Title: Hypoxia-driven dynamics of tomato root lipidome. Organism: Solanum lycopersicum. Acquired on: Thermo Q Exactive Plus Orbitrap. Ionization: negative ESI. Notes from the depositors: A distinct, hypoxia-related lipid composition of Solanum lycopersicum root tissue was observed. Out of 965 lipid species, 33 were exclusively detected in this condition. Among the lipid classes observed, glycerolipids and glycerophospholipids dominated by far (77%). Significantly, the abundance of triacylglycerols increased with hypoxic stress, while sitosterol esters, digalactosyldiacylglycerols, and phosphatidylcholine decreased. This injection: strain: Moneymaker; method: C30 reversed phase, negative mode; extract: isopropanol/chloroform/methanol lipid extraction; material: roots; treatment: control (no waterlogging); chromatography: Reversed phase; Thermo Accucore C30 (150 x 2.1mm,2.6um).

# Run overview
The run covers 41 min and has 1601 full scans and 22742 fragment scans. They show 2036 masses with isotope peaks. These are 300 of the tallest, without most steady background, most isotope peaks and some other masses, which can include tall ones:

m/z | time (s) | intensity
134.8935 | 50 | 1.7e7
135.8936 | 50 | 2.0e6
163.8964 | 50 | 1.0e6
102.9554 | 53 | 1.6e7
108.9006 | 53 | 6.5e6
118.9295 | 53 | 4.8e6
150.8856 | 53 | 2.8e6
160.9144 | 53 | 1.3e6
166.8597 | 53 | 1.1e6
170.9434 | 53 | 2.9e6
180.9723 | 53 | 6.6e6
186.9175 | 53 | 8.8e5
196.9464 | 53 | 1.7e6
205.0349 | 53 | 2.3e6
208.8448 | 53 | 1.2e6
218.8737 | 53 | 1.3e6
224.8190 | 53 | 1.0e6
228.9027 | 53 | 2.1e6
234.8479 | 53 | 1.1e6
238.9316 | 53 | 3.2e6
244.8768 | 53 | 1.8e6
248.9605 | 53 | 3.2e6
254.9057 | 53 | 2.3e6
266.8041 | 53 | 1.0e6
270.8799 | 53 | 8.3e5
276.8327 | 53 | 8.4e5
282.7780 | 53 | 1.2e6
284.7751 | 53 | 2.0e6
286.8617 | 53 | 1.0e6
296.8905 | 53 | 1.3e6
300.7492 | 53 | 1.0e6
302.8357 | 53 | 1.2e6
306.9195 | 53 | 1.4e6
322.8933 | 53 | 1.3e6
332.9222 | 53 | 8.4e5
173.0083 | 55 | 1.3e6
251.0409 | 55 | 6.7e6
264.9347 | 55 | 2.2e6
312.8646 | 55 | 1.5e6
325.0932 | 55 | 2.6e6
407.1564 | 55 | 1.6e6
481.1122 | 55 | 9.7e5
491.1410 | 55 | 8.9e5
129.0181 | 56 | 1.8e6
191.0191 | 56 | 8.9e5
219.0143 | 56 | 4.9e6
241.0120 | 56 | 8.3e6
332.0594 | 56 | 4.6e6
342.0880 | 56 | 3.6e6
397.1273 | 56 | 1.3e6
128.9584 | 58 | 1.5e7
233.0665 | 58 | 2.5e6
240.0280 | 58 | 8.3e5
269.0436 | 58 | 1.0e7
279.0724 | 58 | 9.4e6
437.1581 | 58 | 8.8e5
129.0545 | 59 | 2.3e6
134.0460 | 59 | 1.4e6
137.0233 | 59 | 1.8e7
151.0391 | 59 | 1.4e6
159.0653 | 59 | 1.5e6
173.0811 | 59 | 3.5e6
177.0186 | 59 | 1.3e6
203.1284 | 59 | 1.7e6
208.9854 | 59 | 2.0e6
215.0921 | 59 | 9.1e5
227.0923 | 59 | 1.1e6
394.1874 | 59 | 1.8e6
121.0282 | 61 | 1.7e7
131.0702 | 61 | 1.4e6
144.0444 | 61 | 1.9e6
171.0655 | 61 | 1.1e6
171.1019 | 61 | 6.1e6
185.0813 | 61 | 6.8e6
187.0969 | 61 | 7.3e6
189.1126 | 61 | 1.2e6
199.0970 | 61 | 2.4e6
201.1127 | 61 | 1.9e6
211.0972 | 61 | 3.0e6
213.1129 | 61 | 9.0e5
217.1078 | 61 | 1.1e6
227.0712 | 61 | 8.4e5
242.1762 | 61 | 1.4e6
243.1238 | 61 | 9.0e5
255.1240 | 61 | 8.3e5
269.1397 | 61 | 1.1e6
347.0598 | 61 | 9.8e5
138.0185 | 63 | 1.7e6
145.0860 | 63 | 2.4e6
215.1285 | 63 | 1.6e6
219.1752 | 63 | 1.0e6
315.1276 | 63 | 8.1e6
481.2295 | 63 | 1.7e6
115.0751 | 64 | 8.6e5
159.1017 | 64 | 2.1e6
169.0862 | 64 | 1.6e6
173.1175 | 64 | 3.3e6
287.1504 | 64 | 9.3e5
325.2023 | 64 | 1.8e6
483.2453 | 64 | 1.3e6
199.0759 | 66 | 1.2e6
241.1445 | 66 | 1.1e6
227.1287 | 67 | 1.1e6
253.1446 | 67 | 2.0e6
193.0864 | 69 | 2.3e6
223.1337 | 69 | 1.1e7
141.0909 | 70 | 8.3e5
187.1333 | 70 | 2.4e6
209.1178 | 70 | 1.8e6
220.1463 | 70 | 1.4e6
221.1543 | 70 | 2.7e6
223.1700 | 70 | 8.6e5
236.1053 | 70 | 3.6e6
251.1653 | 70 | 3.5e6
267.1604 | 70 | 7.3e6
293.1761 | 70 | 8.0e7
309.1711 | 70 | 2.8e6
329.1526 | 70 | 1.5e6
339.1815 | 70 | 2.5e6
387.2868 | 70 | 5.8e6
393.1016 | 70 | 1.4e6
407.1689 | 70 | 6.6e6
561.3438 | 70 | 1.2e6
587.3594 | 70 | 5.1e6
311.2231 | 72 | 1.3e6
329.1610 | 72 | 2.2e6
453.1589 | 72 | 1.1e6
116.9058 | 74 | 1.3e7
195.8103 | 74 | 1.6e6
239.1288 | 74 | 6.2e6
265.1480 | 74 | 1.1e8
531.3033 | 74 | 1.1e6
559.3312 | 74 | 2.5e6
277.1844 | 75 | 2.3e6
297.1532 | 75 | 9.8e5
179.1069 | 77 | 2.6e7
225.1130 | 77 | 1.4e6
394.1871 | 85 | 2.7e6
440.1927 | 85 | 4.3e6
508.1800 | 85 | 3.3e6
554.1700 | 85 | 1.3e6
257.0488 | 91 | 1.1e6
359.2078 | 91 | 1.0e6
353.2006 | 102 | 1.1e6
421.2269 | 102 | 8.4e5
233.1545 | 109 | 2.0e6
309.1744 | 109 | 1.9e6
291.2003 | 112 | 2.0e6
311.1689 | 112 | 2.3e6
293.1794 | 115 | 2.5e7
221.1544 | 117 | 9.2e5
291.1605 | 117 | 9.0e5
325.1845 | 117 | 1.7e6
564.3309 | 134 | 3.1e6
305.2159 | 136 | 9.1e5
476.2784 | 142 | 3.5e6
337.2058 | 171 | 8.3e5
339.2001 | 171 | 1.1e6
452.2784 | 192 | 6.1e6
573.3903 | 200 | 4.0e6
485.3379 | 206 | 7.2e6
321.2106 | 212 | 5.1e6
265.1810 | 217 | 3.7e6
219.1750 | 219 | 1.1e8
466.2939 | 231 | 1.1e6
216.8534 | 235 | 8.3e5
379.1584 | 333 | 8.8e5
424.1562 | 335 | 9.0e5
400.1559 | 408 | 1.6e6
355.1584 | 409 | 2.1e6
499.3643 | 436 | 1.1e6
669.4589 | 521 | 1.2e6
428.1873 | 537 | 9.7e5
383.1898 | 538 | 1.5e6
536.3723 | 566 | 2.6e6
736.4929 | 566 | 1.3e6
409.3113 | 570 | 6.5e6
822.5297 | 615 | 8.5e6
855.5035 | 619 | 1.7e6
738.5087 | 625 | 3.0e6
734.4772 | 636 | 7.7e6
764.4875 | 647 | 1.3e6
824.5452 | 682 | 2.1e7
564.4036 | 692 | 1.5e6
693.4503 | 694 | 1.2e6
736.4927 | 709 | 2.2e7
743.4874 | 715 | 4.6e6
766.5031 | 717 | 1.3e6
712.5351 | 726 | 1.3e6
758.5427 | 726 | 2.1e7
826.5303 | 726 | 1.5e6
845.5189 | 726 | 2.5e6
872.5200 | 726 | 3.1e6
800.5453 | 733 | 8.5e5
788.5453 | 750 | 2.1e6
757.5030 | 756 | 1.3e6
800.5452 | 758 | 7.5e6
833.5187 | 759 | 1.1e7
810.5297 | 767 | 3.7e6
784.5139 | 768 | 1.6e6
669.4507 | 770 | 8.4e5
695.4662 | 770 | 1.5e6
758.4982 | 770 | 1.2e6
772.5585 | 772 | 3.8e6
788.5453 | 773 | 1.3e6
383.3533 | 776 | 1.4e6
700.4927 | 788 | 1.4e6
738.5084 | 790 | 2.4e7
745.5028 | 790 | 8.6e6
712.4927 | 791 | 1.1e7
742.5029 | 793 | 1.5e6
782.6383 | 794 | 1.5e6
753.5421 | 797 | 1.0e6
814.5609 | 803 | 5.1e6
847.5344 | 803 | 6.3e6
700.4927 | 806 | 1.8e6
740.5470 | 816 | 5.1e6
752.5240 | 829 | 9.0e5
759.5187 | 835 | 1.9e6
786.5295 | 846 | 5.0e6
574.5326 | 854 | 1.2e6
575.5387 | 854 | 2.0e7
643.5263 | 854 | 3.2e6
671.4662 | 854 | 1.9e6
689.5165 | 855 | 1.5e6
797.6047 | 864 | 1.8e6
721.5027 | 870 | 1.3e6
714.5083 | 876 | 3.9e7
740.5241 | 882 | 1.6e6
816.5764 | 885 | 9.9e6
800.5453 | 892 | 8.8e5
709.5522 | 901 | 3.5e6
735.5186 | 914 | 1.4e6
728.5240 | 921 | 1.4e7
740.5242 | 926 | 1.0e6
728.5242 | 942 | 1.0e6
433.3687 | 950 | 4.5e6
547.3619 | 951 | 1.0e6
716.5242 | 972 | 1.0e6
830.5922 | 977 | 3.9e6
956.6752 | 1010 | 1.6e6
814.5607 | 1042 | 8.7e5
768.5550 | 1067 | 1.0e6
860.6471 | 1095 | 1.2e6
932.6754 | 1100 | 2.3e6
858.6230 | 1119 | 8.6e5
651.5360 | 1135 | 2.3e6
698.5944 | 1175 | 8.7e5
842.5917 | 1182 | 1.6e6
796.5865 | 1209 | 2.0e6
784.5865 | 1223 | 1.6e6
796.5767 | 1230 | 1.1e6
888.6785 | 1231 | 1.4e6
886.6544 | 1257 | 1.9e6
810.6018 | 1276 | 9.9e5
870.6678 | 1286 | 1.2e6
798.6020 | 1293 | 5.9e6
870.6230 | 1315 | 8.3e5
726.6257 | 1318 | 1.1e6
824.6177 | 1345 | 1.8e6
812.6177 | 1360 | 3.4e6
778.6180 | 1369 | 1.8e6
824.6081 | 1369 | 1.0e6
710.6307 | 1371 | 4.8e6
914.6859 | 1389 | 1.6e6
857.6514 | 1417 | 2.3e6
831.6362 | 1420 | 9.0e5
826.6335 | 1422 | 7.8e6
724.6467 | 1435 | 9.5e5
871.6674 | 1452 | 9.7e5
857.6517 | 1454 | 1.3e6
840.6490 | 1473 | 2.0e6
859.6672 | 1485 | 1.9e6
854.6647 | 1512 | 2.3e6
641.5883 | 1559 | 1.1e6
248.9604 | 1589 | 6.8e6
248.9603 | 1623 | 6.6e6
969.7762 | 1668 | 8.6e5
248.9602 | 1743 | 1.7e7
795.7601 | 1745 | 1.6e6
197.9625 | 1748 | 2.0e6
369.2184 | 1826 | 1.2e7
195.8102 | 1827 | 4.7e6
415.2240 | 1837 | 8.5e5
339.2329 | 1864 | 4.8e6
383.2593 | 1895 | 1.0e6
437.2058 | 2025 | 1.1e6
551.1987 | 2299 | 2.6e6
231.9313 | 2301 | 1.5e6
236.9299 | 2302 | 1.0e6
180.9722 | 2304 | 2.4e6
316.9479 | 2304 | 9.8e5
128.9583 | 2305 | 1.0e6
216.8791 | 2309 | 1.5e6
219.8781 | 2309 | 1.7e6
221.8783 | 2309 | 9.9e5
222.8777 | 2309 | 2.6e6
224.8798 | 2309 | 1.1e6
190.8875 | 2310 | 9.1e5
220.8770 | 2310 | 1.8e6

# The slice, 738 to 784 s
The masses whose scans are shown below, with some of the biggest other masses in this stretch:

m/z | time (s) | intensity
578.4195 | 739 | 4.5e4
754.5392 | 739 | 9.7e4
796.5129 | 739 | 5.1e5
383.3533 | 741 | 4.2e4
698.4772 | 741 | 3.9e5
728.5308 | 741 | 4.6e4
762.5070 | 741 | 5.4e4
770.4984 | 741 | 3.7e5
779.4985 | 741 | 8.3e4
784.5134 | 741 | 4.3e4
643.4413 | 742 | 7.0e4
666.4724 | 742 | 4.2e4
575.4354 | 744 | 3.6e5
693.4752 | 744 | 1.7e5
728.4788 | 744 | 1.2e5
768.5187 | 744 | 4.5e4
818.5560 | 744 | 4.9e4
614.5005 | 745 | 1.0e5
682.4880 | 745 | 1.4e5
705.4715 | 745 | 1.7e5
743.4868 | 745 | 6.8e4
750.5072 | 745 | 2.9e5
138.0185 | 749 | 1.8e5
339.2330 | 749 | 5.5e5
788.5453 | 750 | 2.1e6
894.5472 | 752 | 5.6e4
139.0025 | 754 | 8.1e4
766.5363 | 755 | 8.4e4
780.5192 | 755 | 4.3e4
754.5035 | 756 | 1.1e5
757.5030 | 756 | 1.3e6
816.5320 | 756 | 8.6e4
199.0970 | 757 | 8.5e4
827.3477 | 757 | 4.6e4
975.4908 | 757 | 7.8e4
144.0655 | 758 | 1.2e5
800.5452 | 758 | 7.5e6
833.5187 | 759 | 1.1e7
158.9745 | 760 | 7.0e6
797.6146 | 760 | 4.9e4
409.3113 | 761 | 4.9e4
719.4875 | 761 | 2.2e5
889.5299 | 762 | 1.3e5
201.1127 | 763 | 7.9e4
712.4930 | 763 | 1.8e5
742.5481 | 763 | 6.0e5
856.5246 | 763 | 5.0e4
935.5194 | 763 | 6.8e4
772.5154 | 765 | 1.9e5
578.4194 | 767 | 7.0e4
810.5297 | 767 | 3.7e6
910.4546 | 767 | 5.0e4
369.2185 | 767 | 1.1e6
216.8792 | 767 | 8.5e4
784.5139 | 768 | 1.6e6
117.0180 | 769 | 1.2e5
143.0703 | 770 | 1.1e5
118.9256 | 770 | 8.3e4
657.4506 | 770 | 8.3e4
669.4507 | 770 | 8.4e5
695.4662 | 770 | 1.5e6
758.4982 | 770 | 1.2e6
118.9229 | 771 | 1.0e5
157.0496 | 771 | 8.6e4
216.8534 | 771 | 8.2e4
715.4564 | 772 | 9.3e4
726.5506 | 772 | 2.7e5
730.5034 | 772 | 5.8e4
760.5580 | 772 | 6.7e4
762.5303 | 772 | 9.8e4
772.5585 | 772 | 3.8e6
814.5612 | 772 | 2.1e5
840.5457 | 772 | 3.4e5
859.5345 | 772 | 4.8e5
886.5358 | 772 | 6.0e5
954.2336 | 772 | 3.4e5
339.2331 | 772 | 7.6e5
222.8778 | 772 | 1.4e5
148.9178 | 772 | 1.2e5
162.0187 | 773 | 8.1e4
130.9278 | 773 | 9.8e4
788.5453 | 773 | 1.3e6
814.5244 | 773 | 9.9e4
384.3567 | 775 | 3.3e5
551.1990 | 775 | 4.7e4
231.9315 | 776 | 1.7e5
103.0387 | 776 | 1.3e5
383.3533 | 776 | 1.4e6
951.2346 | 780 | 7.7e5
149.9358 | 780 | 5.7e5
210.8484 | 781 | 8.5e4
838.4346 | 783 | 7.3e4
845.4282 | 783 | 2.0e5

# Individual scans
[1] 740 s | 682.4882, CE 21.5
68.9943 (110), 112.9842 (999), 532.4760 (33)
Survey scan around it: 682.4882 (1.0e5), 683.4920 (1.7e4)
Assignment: Tentative composition C36H69NNaO9-. This ion alone may not settle the call.

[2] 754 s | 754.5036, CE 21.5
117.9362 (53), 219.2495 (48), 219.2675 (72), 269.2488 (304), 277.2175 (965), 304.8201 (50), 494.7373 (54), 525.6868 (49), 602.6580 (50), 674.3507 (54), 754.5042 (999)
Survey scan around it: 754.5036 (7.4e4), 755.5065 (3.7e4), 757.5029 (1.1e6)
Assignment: Ion C41H73NO9P-, likely [M-H]- of C41H74NO9P; structure open.
Peak assignments: 269.2488 C17H33O2-; 277.2175 C18H29O2-; 754.5042 precursor

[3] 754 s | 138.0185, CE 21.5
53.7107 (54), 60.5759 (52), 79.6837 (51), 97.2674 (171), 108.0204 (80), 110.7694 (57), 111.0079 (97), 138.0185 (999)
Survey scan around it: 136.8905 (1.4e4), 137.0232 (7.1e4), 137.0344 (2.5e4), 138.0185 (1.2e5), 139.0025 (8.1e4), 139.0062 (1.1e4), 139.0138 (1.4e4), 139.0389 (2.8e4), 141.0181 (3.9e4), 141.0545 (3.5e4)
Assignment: Reads as inorganic or metal-containing ion. A better scan would help confirm this.

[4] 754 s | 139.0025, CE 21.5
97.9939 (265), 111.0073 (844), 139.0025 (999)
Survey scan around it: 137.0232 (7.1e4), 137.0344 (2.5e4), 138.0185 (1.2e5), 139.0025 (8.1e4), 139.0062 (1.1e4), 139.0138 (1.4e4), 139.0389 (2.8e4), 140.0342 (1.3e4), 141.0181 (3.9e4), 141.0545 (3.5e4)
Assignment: Reads as inorganic or metal-containing ion. A better scan would help confirm this.

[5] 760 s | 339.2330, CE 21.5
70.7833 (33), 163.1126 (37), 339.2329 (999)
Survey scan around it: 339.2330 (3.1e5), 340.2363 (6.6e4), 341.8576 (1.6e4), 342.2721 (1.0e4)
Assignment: Tentatively 2,2`-Methylenebis(6-tert-butyl-p-cresol), Cc1cc(Cc2cc(C)cc(C(C)(C)C)c2O)c(O)c(C(C)(C)C)c1 (C23H32O2, [M-H]-). Class: Benzene and substituted derivatives. A better scan would help confirm this.
Ranked candidates for C23H32O2 [M-H]-: 2,2`-Methylenebis(6-tert-butyl-p-cresol), Cc1cc(Cc2cc(C)cc(C(C)(C)C)c2O)c(O)c(C(C)(C)C)c1, p=68%; Cc1cc(Cc2cc(C)c(O)c(C(C)(C)C)c2)cc(C(C)(C)C)c1O, p=4%; Cc1cc(O)c(C(C)(C)C)cc1Cc1cc(C(C)(C)C)c(O)cc1C, p=4%; none of these, p=24%
Peak assignments: 163.1126 C11H15O-; 339.2329 precursor

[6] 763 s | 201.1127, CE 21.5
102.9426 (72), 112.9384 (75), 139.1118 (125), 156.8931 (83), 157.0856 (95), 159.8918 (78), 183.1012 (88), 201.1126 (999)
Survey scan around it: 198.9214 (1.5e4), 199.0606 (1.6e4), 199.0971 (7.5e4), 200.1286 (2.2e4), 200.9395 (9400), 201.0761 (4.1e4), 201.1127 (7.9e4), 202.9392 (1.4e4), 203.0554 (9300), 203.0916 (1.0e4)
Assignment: Ion formula C10H17O4-; adduct and structure open.

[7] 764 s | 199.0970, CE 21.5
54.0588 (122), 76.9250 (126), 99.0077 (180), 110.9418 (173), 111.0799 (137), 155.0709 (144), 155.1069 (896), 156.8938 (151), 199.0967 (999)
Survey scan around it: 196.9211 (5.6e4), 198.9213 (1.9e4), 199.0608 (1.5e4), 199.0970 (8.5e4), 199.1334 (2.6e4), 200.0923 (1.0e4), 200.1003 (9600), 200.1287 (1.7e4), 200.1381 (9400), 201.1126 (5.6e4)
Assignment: Tentative composition C10H15O4-. May be an in-source fragment.
Peak assignments: 155.0709 C8H11O3- (loss of C2H4O); 155.1069 C9H15O2- (loss of CO2); 199.0967 precursor

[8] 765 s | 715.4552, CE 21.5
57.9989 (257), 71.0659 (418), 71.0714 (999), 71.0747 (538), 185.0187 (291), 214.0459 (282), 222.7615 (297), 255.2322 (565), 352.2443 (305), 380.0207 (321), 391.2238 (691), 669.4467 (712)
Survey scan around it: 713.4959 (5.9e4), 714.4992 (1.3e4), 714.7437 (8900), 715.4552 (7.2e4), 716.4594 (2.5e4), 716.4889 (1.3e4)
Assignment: Ion formula C38H68O10P-; adduct and structure open. A better scan would help confirm this.

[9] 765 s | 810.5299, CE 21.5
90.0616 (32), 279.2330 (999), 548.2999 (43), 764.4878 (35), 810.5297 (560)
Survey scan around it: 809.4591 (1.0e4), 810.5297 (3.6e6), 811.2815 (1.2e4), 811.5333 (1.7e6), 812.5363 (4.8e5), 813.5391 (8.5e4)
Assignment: Probably PS 38:4, C44H78NO10P, as [M-H]-.
Peak assignments: 279.2330 C18H31O2-; 548.2999 C26H47NO9P-; 810.5297 precursor

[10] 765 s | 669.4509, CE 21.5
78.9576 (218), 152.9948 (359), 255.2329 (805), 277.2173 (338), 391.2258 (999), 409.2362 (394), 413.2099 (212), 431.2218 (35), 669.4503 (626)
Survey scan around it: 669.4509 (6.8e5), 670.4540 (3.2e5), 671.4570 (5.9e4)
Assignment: The fragments point to phosphatidic acid: PA 16:0_18:3, C37H67O8P, [M-H]-. Chain lengths come from the fragments; sn-positions and double-bond positions are open.
Peak assignments: 255.2329 C16H31O2-; 277.2173 C18H29O2-; 391.2258 C19H36O6P-; 409.2362 C19H38O7P-; 413.2099 C21H34O6P-; 669.4503 precursor

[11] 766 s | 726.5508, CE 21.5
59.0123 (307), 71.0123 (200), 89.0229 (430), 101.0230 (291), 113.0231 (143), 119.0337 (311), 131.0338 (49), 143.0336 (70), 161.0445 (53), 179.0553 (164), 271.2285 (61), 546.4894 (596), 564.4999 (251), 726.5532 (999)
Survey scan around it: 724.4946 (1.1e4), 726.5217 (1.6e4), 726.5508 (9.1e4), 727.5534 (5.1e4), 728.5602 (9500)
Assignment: Tentative composition C41H76NO9-.

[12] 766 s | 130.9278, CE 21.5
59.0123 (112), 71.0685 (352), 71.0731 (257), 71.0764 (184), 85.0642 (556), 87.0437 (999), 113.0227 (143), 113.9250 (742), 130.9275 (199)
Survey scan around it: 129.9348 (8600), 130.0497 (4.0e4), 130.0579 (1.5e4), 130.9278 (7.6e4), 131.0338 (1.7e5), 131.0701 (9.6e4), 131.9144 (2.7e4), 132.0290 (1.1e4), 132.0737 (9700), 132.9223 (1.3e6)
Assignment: Reads as inorganic or metal-containing ion. A better scan would help confirm this. The spectrum may be mixed.

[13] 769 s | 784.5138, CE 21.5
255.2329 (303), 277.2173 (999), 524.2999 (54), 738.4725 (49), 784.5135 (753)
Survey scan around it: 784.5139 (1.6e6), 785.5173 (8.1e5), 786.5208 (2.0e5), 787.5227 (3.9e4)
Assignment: Probably PS 36:3, C42H76NO10P, as [M-H]-.
Peak assignments: 255.2329 C16H31O2-; 277.2173 C18H29O2-; 524.2999 C24H47NO9P-; 738.4725 C40H69NO9P- (loss of C2H6O); 784.5135 precursor

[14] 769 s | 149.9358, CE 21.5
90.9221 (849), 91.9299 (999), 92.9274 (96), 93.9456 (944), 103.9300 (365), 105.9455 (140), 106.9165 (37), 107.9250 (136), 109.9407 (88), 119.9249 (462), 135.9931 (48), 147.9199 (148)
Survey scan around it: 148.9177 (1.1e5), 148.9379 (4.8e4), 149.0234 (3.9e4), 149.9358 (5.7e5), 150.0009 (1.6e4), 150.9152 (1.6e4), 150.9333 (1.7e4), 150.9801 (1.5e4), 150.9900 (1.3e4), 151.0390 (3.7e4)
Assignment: Reads as inorganic or metal-containing ion.

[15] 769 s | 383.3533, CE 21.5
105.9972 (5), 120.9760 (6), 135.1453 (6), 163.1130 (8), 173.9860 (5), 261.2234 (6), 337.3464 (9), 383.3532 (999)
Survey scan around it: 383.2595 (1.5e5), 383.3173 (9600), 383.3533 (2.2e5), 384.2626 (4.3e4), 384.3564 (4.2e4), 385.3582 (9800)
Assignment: Ion formula C24H47O3-; adduct and structure open.

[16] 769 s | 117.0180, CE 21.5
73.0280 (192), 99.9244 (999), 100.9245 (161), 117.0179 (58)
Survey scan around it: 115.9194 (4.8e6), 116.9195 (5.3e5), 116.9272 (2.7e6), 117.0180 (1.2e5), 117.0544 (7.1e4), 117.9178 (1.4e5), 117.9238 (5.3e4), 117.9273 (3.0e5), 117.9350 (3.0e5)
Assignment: Reads as inorganic or metal-containing ion. The spectrum may be mixed.

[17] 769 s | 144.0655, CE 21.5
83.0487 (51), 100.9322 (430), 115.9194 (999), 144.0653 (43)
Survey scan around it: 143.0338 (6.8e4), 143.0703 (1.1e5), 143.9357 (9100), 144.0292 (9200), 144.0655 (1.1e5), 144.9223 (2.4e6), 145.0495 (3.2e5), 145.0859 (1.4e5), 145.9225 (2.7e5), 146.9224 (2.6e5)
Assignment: Reads as inorganic or metal-containing ion.

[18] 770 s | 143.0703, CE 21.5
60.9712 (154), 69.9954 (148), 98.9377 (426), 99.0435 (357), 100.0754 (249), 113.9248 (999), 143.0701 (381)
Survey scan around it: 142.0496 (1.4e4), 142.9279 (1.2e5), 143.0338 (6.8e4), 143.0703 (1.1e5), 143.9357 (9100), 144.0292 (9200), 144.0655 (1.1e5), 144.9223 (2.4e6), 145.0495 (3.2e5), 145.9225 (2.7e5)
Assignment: Reads as inorganic or metal-containing ion. A better scan would help confirm this. The spectrum may be mixed.

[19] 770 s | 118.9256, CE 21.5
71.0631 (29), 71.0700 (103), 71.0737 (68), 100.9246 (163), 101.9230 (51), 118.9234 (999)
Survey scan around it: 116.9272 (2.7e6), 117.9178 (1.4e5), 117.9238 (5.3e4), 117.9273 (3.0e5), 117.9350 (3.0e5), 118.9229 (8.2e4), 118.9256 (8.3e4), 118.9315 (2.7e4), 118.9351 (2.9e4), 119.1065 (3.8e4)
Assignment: Reads as inorganic or metal-containing ion. The spectrum may be mixed.

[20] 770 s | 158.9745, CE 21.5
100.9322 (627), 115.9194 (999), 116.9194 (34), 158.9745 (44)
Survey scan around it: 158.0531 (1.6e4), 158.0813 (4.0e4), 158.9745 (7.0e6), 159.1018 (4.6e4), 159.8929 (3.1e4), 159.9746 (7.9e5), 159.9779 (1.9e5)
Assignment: Reads as inorganic or metal-containing ion.

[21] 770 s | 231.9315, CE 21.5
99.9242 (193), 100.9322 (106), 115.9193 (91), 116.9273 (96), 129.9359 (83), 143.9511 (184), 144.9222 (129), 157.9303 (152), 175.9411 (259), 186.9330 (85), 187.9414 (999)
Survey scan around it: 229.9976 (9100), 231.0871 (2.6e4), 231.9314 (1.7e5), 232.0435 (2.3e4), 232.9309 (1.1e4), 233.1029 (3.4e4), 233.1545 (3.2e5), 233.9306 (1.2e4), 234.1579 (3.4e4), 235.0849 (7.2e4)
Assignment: Reads as inorganic or metal-containing ion.

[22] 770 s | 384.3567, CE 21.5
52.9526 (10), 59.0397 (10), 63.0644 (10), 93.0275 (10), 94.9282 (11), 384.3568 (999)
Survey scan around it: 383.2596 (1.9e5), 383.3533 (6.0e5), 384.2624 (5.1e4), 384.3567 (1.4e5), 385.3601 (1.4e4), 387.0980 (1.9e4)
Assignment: Tentative composition C24H47O3-. The selected precursor is its M+1 isotope peak.

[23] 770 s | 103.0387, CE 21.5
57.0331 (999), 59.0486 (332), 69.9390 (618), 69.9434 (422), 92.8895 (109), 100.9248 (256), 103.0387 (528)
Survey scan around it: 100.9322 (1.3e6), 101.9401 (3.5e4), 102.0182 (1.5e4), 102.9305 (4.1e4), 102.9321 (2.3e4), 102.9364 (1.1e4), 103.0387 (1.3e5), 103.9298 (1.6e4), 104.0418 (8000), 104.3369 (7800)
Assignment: Neutral losses: CO2 to 59.0486, CH2O2 to 57.0331. Formula: undetermined. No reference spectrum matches.

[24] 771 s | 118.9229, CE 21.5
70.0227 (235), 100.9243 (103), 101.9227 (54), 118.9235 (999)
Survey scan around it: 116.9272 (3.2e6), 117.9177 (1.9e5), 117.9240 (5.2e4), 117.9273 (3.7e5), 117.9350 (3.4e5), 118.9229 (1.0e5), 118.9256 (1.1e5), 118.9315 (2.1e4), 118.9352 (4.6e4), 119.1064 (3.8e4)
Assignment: Reads as inorganic or metal-containing ion. A better scan would help confirm this. The spectrum may be mixed.

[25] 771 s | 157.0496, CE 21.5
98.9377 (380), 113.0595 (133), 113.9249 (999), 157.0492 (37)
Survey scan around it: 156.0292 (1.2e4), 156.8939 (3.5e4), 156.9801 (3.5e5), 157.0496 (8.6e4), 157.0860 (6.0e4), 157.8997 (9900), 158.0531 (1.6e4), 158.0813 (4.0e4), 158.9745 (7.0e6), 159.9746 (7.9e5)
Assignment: Reads as inorganic or metal-containing ion. The spectrum may be mixed.

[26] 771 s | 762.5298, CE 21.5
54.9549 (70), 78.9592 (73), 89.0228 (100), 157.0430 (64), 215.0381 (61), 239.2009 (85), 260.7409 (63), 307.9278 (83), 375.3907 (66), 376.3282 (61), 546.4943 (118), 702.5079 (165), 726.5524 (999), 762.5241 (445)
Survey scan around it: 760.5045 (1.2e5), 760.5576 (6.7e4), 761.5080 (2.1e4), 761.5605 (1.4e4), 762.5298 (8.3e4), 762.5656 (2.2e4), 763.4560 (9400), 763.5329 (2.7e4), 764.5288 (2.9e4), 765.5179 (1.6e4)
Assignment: Probably HexCer 35:2;O3, C41H77NO9, as [M+Cl]-.
Peak assignments: 78.9592 CClO2-; 157.0430 C8H10ClO-; 239.2009 C15H27O2-; 546.4943 C37H67Cl-•; 702.5079 C39H73ClNO7- (loss of C2H4O2); 726.5524 C41H76NO9- (loss of HCl); 762.5241 precursor

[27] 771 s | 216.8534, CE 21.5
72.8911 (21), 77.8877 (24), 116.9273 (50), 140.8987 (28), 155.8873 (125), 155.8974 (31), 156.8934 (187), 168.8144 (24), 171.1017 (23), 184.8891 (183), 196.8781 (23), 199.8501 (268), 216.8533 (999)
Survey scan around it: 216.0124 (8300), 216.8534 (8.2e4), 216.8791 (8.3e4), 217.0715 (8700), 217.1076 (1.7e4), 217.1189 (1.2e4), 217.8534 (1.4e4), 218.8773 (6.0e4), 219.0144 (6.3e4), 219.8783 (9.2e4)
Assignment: Reads as inorganic or metal-containing ion. The spectrum may be mixed.

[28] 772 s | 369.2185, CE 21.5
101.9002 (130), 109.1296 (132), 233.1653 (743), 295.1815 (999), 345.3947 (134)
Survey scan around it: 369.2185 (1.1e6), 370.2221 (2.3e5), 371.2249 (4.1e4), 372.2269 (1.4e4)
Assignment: Tentative composition C22H29N2O3-.
Peak assignments: 233.1653 C14H21N2O-; 295.1815 C19H23N2O- (loss of C3H6O2)

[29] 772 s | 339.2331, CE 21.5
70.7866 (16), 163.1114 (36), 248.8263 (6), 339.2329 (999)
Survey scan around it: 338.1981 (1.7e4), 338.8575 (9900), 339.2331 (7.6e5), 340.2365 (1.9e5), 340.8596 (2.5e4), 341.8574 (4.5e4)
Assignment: Likely 2,2`-Methylenebis(6-tert-butyl-p-cresol), Cc1cc(Cc2cc(C)cc(C(C)(C)C)c2O)c(O)c(C(C)(C)C)c1 (C23H32O2, [M-H]-).

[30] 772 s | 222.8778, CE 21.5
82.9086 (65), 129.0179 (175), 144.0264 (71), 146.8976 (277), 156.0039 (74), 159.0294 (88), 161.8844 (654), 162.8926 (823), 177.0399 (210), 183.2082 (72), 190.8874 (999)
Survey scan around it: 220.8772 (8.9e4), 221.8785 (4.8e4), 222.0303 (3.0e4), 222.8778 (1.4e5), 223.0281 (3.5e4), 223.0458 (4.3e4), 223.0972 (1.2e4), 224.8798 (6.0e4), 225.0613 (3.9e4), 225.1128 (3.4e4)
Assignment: Reads as inorganic or metal-containing ion.

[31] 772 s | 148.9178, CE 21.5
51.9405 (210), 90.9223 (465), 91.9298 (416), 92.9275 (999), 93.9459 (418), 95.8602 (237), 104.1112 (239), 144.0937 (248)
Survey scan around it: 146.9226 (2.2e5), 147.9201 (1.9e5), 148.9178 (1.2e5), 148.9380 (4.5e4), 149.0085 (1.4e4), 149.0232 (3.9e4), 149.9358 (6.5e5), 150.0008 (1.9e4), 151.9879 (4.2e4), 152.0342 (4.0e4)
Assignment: Reads as inorganic or metal-containing ion.

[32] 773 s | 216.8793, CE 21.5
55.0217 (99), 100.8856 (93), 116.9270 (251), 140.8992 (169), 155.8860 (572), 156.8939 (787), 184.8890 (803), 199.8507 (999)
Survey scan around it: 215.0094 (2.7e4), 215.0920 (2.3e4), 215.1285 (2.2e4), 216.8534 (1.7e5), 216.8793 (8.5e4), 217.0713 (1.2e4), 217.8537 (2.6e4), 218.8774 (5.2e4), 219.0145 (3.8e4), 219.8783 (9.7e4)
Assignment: Reads as inorganic or metal-containing ion. The spectrum may be mixed.

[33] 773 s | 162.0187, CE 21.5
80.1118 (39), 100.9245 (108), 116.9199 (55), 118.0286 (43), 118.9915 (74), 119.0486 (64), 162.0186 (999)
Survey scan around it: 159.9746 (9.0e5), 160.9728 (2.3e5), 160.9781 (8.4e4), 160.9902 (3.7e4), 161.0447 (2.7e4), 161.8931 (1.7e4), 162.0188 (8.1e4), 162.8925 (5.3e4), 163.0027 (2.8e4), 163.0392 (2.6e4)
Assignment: Reads as inorganic or metal-containing ion. A better scan would help confirm this.

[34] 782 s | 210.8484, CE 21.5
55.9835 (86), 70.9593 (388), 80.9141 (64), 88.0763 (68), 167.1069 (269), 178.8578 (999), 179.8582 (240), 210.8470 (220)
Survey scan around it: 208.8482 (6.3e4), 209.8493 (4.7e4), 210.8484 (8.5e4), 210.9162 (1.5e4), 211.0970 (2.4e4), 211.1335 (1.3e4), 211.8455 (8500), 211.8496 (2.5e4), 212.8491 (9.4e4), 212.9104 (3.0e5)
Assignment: Reads as inorganic or metal-containing ion.

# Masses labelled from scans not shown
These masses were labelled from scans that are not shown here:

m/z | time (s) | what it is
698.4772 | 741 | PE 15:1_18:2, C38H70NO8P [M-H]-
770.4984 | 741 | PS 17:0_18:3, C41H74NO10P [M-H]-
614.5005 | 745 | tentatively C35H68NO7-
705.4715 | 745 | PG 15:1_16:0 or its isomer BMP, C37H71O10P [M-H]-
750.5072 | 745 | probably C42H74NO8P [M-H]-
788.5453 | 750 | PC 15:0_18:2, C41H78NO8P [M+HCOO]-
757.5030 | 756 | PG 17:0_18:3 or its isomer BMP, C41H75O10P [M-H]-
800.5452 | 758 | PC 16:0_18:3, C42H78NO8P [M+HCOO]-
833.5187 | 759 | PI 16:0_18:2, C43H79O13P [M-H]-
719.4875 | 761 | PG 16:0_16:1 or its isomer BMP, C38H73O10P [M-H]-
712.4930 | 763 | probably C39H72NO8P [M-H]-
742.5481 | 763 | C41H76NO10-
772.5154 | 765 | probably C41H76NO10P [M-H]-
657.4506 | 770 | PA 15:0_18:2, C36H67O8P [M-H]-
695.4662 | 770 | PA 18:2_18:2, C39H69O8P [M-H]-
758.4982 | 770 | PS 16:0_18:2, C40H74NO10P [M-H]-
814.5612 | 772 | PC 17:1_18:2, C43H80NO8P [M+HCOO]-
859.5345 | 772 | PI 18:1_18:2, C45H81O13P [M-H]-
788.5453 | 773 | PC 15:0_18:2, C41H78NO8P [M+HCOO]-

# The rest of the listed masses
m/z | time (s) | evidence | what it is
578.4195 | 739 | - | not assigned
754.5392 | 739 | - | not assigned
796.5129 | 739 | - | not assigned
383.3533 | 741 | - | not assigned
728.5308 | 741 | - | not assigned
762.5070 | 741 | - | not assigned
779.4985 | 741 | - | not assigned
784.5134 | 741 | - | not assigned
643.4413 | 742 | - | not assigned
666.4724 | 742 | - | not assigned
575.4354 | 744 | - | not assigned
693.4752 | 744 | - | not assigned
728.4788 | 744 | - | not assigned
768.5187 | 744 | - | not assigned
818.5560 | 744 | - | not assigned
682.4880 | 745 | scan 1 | tentatively C36H69NNaO9-
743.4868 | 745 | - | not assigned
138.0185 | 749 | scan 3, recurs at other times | probably an inorganic or metal-containing ion (perhaps background, or a peak's tail)
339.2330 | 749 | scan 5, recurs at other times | tentatively 2,2`-Methylenebis(6-tert-butyl-p-cresol), C23H32O2 [M-H]-, usually a lab contaminant (perhaps background, or a peak's tail)
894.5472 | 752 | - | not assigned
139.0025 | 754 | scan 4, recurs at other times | probably an inorganic or metal-containing ion (perhaps background, or a peak's tail)
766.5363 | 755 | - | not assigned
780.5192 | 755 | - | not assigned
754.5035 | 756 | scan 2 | probably C41H74NO9P [M-H]-
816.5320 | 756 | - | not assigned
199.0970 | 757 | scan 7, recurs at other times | tentatively C10H15O4- (perhaps background, or a peak's tail)
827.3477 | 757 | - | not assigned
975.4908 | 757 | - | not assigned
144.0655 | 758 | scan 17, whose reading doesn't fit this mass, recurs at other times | not assigned (perhaps background, or a peak's tail)
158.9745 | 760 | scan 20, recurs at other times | probably an inorganic or metal-containing ion (perhaps background, or a peak's tail)
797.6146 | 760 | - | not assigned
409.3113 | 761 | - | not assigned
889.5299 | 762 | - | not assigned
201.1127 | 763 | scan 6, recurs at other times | probably C10H17O4- (perhaps background, or a peak's tail)
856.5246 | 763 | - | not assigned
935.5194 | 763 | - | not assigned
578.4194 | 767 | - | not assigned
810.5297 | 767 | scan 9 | likely PS 38:4, C44H78NO10P [M-H]-
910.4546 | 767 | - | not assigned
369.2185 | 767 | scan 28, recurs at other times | tentatively C22H29N2O3- (perhaps background, or a peak's tail)
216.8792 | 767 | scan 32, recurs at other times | probably an inorganic or metal-containing ion (perhaps background, or a peak's tail)
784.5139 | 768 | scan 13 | likely PS 36:3, C42H76NO10P [M-H]-
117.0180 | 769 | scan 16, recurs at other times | probably an inorganic or metal-containing ion (perhaps background, or a peak's tail)
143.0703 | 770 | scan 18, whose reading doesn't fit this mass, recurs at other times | not assigned (perhaps background, or a peak's tail)
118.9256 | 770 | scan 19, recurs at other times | probably an inorganic or metal-containing ion (perhaps background, or a peak's tail)
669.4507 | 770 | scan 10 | PA 16:0_18:3, C37H67O8P [M-H]-
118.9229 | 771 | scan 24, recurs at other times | probably an inorganic or metal-containing ion (perhaps background, or a peak's tail)
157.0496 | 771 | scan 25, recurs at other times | probably an inorganic or metal-containing ion (perhaps background, or a peak's tail)
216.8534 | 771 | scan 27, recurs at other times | probably an inorganic or metal-containing ion (perhaps background, or a peak's tail)
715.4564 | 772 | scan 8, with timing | probably [M+HCOO]- of the molecule that gives 669.4507 (PA 16:0_18:3)
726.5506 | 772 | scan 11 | tentatively C41H76NO9-
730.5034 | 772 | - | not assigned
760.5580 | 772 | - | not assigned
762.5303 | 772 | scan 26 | likely HexCer 35:2;O3, C41H77NO9 [M+Cl]-
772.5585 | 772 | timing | probably [M+HCOO]- of the molecule that gives 762.5303 (likely HexCer 35:2;O3)
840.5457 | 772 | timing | probably [M+CF3COO]- of the molecule that gives 762.5303 (likely HexCer 35:2;O3)
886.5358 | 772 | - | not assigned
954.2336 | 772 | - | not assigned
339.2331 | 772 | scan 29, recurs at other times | likely 2,2`-Methylenebis(6-tert-butyl-p-cresol), C23H32O2 [M-H]-, usually a lab contaminant (perhaps background, or a peak's tail)
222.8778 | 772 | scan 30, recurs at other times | probably an inorganic or metal-containing ion (perhaps background, or a peak's tail)
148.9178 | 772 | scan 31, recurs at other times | probably an inorganic or metal-containing ion (perhaps background, or a peak's tail)
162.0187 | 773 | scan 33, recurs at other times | probably an inorganic or metal-containing ion (perhaps background, or a peak's tail)
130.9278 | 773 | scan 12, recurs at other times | probably an inorganic or metal-containing ion (perhaps background, or a peak's tail)
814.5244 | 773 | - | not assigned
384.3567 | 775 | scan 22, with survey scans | probably an isotope peak of 383.3533
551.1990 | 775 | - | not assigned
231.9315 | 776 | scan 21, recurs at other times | probably an inorganic or metal-containing ion (perhaps background, or a peak's tail)
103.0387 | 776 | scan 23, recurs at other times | not assigned (perhaps background, or a peak's tail)
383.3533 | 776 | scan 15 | probably C24H47O3-
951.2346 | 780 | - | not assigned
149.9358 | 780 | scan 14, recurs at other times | probably an inorganic or metal-containing ion (perhaps background, or a peak's tail)
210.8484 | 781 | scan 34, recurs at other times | probably an inorganic or metal-containing ion (perhaps background, or a peak's tail)
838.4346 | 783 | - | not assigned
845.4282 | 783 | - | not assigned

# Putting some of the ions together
- At 770 s, 2 masses probably come from one molecule, PA 16:0_18:3 (C37H67O8P): 669.4507 [M-H]- and 715.4564 [M+HCOO]-.
- At 772 s, 3 masses probably come from one molecule, likely HexCer 35:2;O3 (C41H77NO9): 762.5303 [M+Cl]-, 772.5585 [M+HCOO]- and 840.5457 [M+CF3COO]-.